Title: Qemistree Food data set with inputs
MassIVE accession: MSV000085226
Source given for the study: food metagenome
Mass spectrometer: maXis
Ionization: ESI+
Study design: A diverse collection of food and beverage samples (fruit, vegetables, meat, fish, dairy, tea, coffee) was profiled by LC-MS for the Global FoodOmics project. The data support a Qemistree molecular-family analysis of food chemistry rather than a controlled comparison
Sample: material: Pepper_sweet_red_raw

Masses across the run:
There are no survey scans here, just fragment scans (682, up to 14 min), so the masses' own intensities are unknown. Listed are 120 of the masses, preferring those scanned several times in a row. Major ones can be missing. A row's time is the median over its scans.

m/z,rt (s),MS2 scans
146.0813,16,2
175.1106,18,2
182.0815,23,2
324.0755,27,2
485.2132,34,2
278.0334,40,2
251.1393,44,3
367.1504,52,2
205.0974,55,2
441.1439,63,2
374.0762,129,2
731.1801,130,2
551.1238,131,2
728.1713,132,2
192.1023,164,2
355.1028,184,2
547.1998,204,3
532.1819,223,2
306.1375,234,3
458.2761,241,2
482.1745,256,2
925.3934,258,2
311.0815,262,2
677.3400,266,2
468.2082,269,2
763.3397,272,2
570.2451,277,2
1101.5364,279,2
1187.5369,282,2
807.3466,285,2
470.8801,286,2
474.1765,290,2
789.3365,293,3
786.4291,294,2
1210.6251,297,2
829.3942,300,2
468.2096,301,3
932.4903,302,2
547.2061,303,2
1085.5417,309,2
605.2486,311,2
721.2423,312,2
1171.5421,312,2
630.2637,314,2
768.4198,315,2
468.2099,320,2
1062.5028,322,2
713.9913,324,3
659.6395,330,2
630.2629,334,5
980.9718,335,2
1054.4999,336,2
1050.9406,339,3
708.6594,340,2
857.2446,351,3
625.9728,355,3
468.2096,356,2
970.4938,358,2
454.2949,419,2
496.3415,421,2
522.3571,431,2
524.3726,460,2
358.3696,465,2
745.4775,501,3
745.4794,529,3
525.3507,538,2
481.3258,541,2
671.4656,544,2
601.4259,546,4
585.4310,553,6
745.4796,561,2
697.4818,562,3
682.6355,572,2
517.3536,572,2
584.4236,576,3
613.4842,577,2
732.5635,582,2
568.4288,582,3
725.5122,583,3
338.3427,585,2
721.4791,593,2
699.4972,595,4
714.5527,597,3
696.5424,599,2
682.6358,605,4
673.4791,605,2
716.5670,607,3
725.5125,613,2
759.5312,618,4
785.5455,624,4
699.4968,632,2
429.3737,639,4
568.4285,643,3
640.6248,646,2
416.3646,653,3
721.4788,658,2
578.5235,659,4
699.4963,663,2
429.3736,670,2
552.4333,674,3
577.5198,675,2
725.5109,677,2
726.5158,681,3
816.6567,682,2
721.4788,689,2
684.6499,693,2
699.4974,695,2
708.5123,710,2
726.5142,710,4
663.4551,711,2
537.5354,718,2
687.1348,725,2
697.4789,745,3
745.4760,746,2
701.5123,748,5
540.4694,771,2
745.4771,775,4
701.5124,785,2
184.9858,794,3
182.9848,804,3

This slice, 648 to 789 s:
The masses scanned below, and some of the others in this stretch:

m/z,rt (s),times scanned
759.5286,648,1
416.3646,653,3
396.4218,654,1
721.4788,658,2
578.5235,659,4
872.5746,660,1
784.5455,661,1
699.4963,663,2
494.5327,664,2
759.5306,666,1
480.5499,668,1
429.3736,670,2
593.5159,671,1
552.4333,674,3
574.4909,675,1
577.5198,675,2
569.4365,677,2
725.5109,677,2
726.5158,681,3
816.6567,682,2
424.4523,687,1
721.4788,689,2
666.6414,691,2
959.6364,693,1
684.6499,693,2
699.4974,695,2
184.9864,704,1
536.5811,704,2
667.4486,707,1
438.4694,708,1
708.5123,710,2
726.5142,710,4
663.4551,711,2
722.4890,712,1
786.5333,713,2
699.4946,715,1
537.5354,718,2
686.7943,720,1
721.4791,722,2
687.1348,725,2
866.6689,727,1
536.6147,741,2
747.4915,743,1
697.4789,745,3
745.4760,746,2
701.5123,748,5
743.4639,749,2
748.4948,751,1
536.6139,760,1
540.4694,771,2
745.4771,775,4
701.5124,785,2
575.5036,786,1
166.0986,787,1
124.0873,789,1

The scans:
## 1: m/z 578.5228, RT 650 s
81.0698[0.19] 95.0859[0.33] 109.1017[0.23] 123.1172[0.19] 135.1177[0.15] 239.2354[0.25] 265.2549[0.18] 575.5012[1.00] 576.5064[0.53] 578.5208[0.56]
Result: Small ions: 135.1177 C10H15+, 123.1172 C9H15+, 109.1017 C8H13+, 95.0859 C7H11+, 81.0698 C6H9+.

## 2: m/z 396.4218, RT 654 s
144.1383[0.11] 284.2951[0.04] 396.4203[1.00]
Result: Best ion formula, uncertain: C26H54NO+.
Annotated peaks:
- 144.1383 C8H18NO+
- 284.2951 C18H38NO+
- 396.4203 precursor

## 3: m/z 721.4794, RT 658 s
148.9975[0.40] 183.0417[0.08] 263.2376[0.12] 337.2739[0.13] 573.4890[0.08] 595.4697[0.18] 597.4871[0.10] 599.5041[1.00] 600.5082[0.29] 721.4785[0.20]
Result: Ion C39H71NaO8P+, likely [M+Na]+ of C39H71O8P; structure open.
Annotated peaks:
- 148.9975 C2H7NaO4P+
- 263.2376 C18H31O+
- 337.2739 C21H37O3+
- 573.4890 C37H65O4+
- 597.4871 C37H66NaO4+
- 599.5041 C37H68NaO4+
- 721.4785 precursor

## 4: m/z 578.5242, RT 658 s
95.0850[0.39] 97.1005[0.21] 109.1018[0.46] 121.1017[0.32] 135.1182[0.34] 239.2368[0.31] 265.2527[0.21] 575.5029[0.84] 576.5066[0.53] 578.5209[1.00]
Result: Small ions: 121.1017 C9H13+, 109.1018 C8H13+, 95.0850 C7H11+.

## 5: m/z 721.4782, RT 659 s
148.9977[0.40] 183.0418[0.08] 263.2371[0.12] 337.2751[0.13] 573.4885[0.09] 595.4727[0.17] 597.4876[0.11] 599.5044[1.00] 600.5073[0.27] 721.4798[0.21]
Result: Ion C39H71NaO8P+, likely [M+Na]+ of C39H71O8P; structure open.
Annotated peaks:
- 148.9977 C2H7NaO4P+
- 263.2371 C18H31O+
- 337.2751 C21H37O3+
- 597.4876 C37H66NaO4+
- 599.5044 C37H68NaO4+
- 721.4798 precursor

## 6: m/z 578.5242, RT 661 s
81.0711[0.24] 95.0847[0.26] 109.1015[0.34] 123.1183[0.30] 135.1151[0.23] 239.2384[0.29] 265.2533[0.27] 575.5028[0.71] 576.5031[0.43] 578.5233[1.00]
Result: Small ions: 109.1015 C8H13+.

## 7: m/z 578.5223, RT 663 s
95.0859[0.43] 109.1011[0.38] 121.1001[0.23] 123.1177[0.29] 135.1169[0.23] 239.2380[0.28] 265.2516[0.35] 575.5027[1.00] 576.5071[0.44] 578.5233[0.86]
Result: Small ions: 135.1169 C10H15+, 123.1177 C9H15+, 109.1011 C8H13+, 95.0859 C7H11+.

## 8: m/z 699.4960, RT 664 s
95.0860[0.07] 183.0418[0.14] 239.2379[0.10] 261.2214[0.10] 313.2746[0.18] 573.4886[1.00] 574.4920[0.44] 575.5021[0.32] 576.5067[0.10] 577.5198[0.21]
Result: Appears at about the same time as scan 3, and together they fit one molecule, C39H71O8P, as [M+Na]+ there and [M+H]+ here. CCC=CCC=CCC=CCCCCCCCC(=O)OC(COC(=O)CCCCCCCCCCCCCCC)COP(=O)(O)OCC or a close isomer (C39H71O8P, [M+H]+). Class: Glycerophospholipids.
Annotated peaks:
- 95.0860 C7H11+
- 183.0418 C5H12O5P+
- 239.2379 C16H31O+
- 261.2214 C18H29O+
- 313.2746 C19H37O3+
- 573.4886 C37H65O4+
- 575.5021 C37H67O4+
- 577.5198 C37H69O4+
Chance of each structure for C39H71O8P [M+H]+:
- CCC=CCC=CCC=CCCCCCCCC(=O)OC(COC(=O)CCCCCCCCCCCCCCC)COP(=O)(O)OCC 0.32
- other 0.68

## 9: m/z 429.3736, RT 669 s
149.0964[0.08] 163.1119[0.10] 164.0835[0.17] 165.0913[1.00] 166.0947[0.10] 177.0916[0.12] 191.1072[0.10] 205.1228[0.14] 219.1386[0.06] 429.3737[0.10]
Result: Ion C29H49O2+, likely [M+H]+ of C29H48O2; structure open.
Annotated peaks:
- 149.0964 C10H13O+
- 163.1119 C11H15O+
- 164.0835 C10H12O2+•
- 165.0913 C10H13O2+
- 177.0916 C11H13O2+
- 191.1072 C12H15O2+
- 205.1228 C13H17O2+
- 219.1386 C14H19O2+
- 429.3737 precursor

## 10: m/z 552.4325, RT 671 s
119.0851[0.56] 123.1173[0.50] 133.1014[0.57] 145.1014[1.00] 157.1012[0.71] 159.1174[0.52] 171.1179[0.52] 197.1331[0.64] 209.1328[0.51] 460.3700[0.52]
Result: Small ions: 159.1174 C12H15+, 157.1012 C12H13+, 145.1014 C11H13+, 133.1014 C10H13+, 123.1173 C9H15+, 119.0851 C9H11+.

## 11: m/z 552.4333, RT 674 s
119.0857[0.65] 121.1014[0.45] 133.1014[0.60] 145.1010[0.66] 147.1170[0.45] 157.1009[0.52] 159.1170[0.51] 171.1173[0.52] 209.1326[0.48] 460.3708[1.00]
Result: Small ions: 171.1173 C13H15+, 159.1170 C12H15+, 157.1009 C12H13+, 147.1170 C11H15+, 145.1010 C11H13+, 133.1014 C10H13+, 121.1014 C9H13+, 119.0857 C9H11+.

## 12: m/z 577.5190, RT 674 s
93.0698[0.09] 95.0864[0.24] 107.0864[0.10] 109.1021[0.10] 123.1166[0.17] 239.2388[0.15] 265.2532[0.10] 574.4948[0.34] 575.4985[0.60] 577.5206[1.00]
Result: Best ion formula, uncertain: C37H69O4+. This scan alone may not settle the call.

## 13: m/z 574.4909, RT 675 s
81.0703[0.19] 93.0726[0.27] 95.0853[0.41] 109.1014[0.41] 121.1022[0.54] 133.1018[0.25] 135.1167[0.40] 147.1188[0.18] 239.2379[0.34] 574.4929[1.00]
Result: Small ions: 135.1167 C10H15+, 133.1018 C10H13+, 109.1014 C8H13+, 95.0853 C7H11+, 81.0703 C6H9+.

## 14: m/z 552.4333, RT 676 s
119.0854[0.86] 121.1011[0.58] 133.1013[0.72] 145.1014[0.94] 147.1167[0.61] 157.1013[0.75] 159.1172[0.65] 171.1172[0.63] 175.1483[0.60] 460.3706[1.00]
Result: Small ions: 171.1172 C13H15+, 159.1172 C12H15+, 157.1013 C12H13+, 147.1167 C11H15+, 145.1014 C11H13+, 133.1013 C10H13+, 121.1011 C9H13+, 119.0854 C9H11+.

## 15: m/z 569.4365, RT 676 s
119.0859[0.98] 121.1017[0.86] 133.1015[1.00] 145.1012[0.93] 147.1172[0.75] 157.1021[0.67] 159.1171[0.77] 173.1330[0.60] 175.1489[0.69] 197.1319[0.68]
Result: Ion formula C40H57O2+; adduct and structure open. This scan alone may not settle the call.
Annotated peaks:
- 119.0859 C9H11+
- 121.1017 C9H13+
- 133.1015 C10H13+
- 145.1012 C11H13+
- 147.1172 C11H15+
- 157.1021 C12H13+
- 159.1171 C12H15+
- 173.1330 C13H17+
- 175.1489 C13H19+
- 197.1319 C15H17+

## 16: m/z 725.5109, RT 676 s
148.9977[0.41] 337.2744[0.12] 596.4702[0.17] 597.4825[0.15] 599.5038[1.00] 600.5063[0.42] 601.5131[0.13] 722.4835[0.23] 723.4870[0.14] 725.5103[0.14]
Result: Ion C41H74O8P+, likely [M+H]+ of C41H73O8P; structure open.
Annotated peaks:
- 337.2744 C21H37O3+
- 599.5038 C39H67O4+
- 725.5103 precursor

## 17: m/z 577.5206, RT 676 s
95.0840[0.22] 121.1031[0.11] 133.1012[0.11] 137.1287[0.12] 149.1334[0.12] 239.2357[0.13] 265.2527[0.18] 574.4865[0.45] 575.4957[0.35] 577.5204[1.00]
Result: Ion formula C37H69O4+; adduct and structure open.

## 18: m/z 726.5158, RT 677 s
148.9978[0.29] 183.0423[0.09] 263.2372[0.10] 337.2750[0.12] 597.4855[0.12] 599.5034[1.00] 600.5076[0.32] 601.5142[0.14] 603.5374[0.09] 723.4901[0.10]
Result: Tentatively CCC=CCC=CCC=CCCCCCC(=O)OC(COC(=O)CCCCCCCCCC=CCCCCCCCC)COP(=O)(O)OCC or a related isomer (C41H73O8P, [M+H]+). What was isolated is the M+1 isotope of that ion.

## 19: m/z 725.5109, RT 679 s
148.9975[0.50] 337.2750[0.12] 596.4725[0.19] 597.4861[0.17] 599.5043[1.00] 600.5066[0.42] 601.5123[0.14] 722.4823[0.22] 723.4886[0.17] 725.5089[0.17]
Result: Ion C41H74O8P+, likely [M+H]+ of C41H73O8P; structure open.
Annotated peaks:
- 337.2750 C21H37O3+
- 599.5043 C39H67O4+
- 725.5089 precursor

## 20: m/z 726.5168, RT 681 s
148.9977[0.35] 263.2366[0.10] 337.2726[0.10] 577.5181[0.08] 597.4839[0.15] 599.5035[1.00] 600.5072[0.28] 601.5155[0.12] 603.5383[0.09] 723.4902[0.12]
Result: Ion formula C41H74O8P+; adduct and structure open. What was isolated is the M+1 isotope of that ion.

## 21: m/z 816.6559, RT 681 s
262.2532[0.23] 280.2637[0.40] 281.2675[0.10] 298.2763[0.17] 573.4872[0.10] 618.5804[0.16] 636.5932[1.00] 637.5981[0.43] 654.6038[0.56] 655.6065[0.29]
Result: A weak lead: HexCer 40:1;O4, C46H89NO10, [M+H]+.
Annotated peaks:
- 262.2532 C18H32N+
- 280.2637 C18H34NO+
- 618.5804 C40H76NO3+
- 636.5932 C40H78NO4+
- 654.6038 C40H80NO5+

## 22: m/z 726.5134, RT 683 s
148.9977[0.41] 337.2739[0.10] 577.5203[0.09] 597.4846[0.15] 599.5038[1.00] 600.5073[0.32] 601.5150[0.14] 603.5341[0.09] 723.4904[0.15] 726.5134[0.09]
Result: Best ion formula, uncertain: C41H74O8P+. What was isolated is the M+1 isotope of that ion.

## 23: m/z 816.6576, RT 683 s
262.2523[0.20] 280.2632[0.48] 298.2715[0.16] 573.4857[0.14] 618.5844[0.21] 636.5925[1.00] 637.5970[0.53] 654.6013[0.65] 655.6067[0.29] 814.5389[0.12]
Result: A weak lead: HexCer 40:1;O4, C46H89NO10, [M+H]+.

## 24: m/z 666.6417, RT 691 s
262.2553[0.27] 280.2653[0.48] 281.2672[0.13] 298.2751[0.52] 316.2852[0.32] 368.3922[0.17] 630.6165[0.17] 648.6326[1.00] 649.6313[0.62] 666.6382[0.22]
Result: A weak lead: Cer 42:1;O3, C42H83NO4, [M+H]+.

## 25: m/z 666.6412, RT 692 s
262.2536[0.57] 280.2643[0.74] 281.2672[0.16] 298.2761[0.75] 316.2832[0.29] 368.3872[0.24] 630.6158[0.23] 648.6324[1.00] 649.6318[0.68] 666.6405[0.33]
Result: Best ion formula, uncertain: C42H84NO4+. Another ion of the same compound would help confirm this.

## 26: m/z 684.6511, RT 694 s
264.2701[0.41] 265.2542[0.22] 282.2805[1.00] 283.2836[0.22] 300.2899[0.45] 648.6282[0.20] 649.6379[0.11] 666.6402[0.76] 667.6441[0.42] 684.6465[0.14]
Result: A weak lead: Cer 42:0;O4, C42H85NO5, [M+H]+.
Annotated peaks:
- 264.2701 C18H34N+
- 265.2542 C18H33O+
- 282.2805 C18H36NO+
- 300.2899 C18H38NO2+
- 648.6282 C42H82NO3+
- 666.6402 C42H84NO4+
- 684.6465 precursor

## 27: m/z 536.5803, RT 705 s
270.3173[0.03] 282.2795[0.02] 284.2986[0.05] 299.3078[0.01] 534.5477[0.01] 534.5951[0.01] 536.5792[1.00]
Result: Best ion formula, uncertain: C36H74NO+. This scan alone may not settle the call.

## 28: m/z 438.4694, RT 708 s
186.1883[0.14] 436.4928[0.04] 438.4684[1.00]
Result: Best ion formula, uncertain: C29H60NO+. This scan alone may not settle the call.

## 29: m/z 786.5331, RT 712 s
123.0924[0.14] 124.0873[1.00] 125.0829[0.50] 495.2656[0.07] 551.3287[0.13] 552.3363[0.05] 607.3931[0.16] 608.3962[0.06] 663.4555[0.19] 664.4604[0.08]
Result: Small ions: 124.0873 C6H10N3+, 123.0924 C7H11N2+.

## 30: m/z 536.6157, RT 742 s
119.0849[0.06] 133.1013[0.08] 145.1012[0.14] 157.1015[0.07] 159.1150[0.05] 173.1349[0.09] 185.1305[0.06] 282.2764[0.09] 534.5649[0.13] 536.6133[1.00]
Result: Small ions: 157.1015 C12H13+, 145.1012 C11H13+, 133.1013 C10H13+.

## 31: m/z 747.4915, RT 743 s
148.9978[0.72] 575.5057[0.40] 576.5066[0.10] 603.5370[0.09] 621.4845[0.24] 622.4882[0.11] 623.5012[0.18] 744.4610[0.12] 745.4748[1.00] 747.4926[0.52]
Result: Ion formula C41H73NaO8P+; adduct and structure open.
Annotated peaks:
- 148.9978 C2H7NaO4P+
- 575.5057 C37H67O4+
- 603.5370 C39H71O4+
- 623.5012 C39H68NaO4+
- 747.4926 precursor

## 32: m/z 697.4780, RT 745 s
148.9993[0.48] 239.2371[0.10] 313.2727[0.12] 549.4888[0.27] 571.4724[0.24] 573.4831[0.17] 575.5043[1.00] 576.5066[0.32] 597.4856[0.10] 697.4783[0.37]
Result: Ion C37H71NaO8P+, likely [M+Na]+ of C37H71O8P; structure open.
Annotated peaks:
- 239.2371 C16H31O+
- 549.4888 C35H65O4+
- 571.4724 C35H64NaO4+
- 575.5043 C35H68NaO4+
- 697.4783 precursor

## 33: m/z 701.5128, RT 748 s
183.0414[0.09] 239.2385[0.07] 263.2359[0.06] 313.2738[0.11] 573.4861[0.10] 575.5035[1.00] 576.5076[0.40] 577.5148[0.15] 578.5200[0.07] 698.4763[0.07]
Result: Ion C39H74O8P+, likely [M+H]+ of C39H73O8P; structure open. Class: Glycerophospholipids.
Annotated peaks:
- 183.0414 C5H12O5P+
- 313.2738 C19H37O3+
- 575.5035 C37H67O4+

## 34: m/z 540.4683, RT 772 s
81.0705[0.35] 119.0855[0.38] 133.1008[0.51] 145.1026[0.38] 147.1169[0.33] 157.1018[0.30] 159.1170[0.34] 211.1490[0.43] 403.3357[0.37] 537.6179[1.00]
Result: Small ions: 159.1170 C12H15+, 157.1018 C12H13+, 147.1169 C11H15+, 133.1008 C10H13+, 119.0855 C9H11+, 81.0705 C6H9+.

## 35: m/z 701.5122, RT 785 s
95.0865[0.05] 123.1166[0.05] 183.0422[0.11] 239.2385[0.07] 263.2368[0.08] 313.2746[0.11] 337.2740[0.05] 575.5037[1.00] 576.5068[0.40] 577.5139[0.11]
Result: Ion C39H74O8P+, likely [M+H]+ of C39H73O8P; structure open. Class: Glycerophospholipids.
Annotated peaks:
- 95.0865 C7H11+
- 123.1166 C9H15+
- 183.0422 C5H12O5P+
- 263.2368 C18H31O+
- 313.2746 C19H37O3+
- 337.2740 C21H37O3+
- 575.5037 C37H67O4+

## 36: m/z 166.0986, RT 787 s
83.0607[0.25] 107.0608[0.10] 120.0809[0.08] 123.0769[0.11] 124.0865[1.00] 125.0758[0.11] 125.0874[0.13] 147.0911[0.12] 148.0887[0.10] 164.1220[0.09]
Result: Ion C8H12N3O+, likely [M+H]+ of C8H11N3O; structure open.
Annotated peaks:
- 83.0607 C4H7N2+
- 107.0608 C6H7N2+
- 124.0865 C6H10N3+
Chance of each structure for C8H11N3O [M+H]+:
- N-(2,5-dimethylpyrimidin-4-yl)acetamide, CC(=O)Nc1nc(C)ncc1C (in silico) 0.09
- CC(=O)Nc1cnc(C)nc1C (in silico) 0.04
- CC(=O)Nc1nc(C)cnc1C (in silico) 0.04
- other 0.83

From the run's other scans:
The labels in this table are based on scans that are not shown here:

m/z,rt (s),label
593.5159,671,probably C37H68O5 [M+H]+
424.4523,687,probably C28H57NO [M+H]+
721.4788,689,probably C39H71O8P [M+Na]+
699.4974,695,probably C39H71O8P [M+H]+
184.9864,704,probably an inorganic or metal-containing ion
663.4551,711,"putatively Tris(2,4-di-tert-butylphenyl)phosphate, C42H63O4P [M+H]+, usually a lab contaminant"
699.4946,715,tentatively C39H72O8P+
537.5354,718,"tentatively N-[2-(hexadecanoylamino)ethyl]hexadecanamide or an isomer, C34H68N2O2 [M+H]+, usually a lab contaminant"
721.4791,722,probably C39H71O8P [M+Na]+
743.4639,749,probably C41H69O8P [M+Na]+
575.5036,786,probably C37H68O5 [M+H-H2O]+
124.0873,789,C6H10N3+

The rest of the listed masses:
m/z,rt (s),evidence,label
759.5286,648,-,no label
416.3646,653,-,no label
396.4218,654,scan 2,tentatively C26H54NO+
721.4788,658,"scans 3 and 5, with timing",probably [M+Na]+ of the molecule that gives 699.4963 (C39H71O8P)
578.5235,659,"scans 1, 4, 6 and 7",no label
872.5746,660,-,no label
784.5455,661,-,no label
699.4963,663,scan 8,"CCC=CCC=CCC=CCCCCCCCC(=O)OC(COC(=O)CCCCCCCCCCCCCCC)COP(=O)(O)OCC or an isomer, C39H71O8P [M+H]+"
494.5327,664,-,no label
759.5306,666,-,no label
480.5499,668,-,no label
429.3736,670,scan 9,probably C29H48O2 [M+H]+
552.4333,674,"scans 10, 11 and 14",no label
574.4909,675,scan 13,no label
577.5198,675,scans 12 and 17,tentatively C37H69O4+
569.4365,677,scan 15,probably C40H57O2+
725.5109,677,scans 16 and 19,probably C41H73O8P [M+H]+
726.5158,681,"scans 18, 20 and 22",perhaps an isotope peak of C41H74O8P+
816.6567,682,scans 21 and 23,"tentatively HexCer 40:1;O4, C46H89NO10 [M+H]+"
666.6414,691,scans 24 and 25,"tentatively Cer 42:1;O3, C42H83NO4 [M+H]+"
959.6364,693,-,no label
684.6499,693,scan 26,"tentatively Cer 42:0;O4, C42H85NO5 [M+H]+"
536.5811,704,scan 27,tentatively C36H74NO+
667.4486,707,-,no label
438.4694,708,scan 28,tentatively C29H60NO+
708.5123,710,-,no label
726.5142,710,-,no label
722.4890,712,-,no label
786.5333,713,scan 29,no label
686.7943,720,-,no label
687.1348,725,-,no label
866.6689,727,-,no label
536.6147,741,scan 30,no label
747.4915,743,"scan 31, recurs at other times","C41H73NaO8P+ (perhaps background, or a peak's tail)"
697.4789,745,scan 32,probably C37H71O8P [M+Na]+
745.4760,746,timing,probably [M+2Na-H]+ of the molecule that gives 701.5123 (C39H73O8P)
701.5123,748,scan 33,probably C39H73O8P [M+H]+
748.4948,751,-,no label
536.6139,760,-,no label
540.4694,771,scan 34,no label
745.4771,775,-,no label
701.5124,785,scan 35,probably C39H73O8P [M+H]+
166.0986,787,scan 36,probably C8H11N3O [M+H]+

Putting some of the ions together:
- At 663 s, 2 masses probably come from one molecule, CCC=CCC=CCC=CCCCCCCCC(=O)OC(COC(=O)CCCCCCCCCCCCCCC)COP(=O)(O)OCC or an isomer (C39H71O8P): 699.4963 [M+H]+ and 721.4788 [M+Na]+.
- At 748 s, 2 masses probably come from one molecule, C39H73O8P: 701.5123 [M+H]+ and 745.4760 [M+2Na-H]+.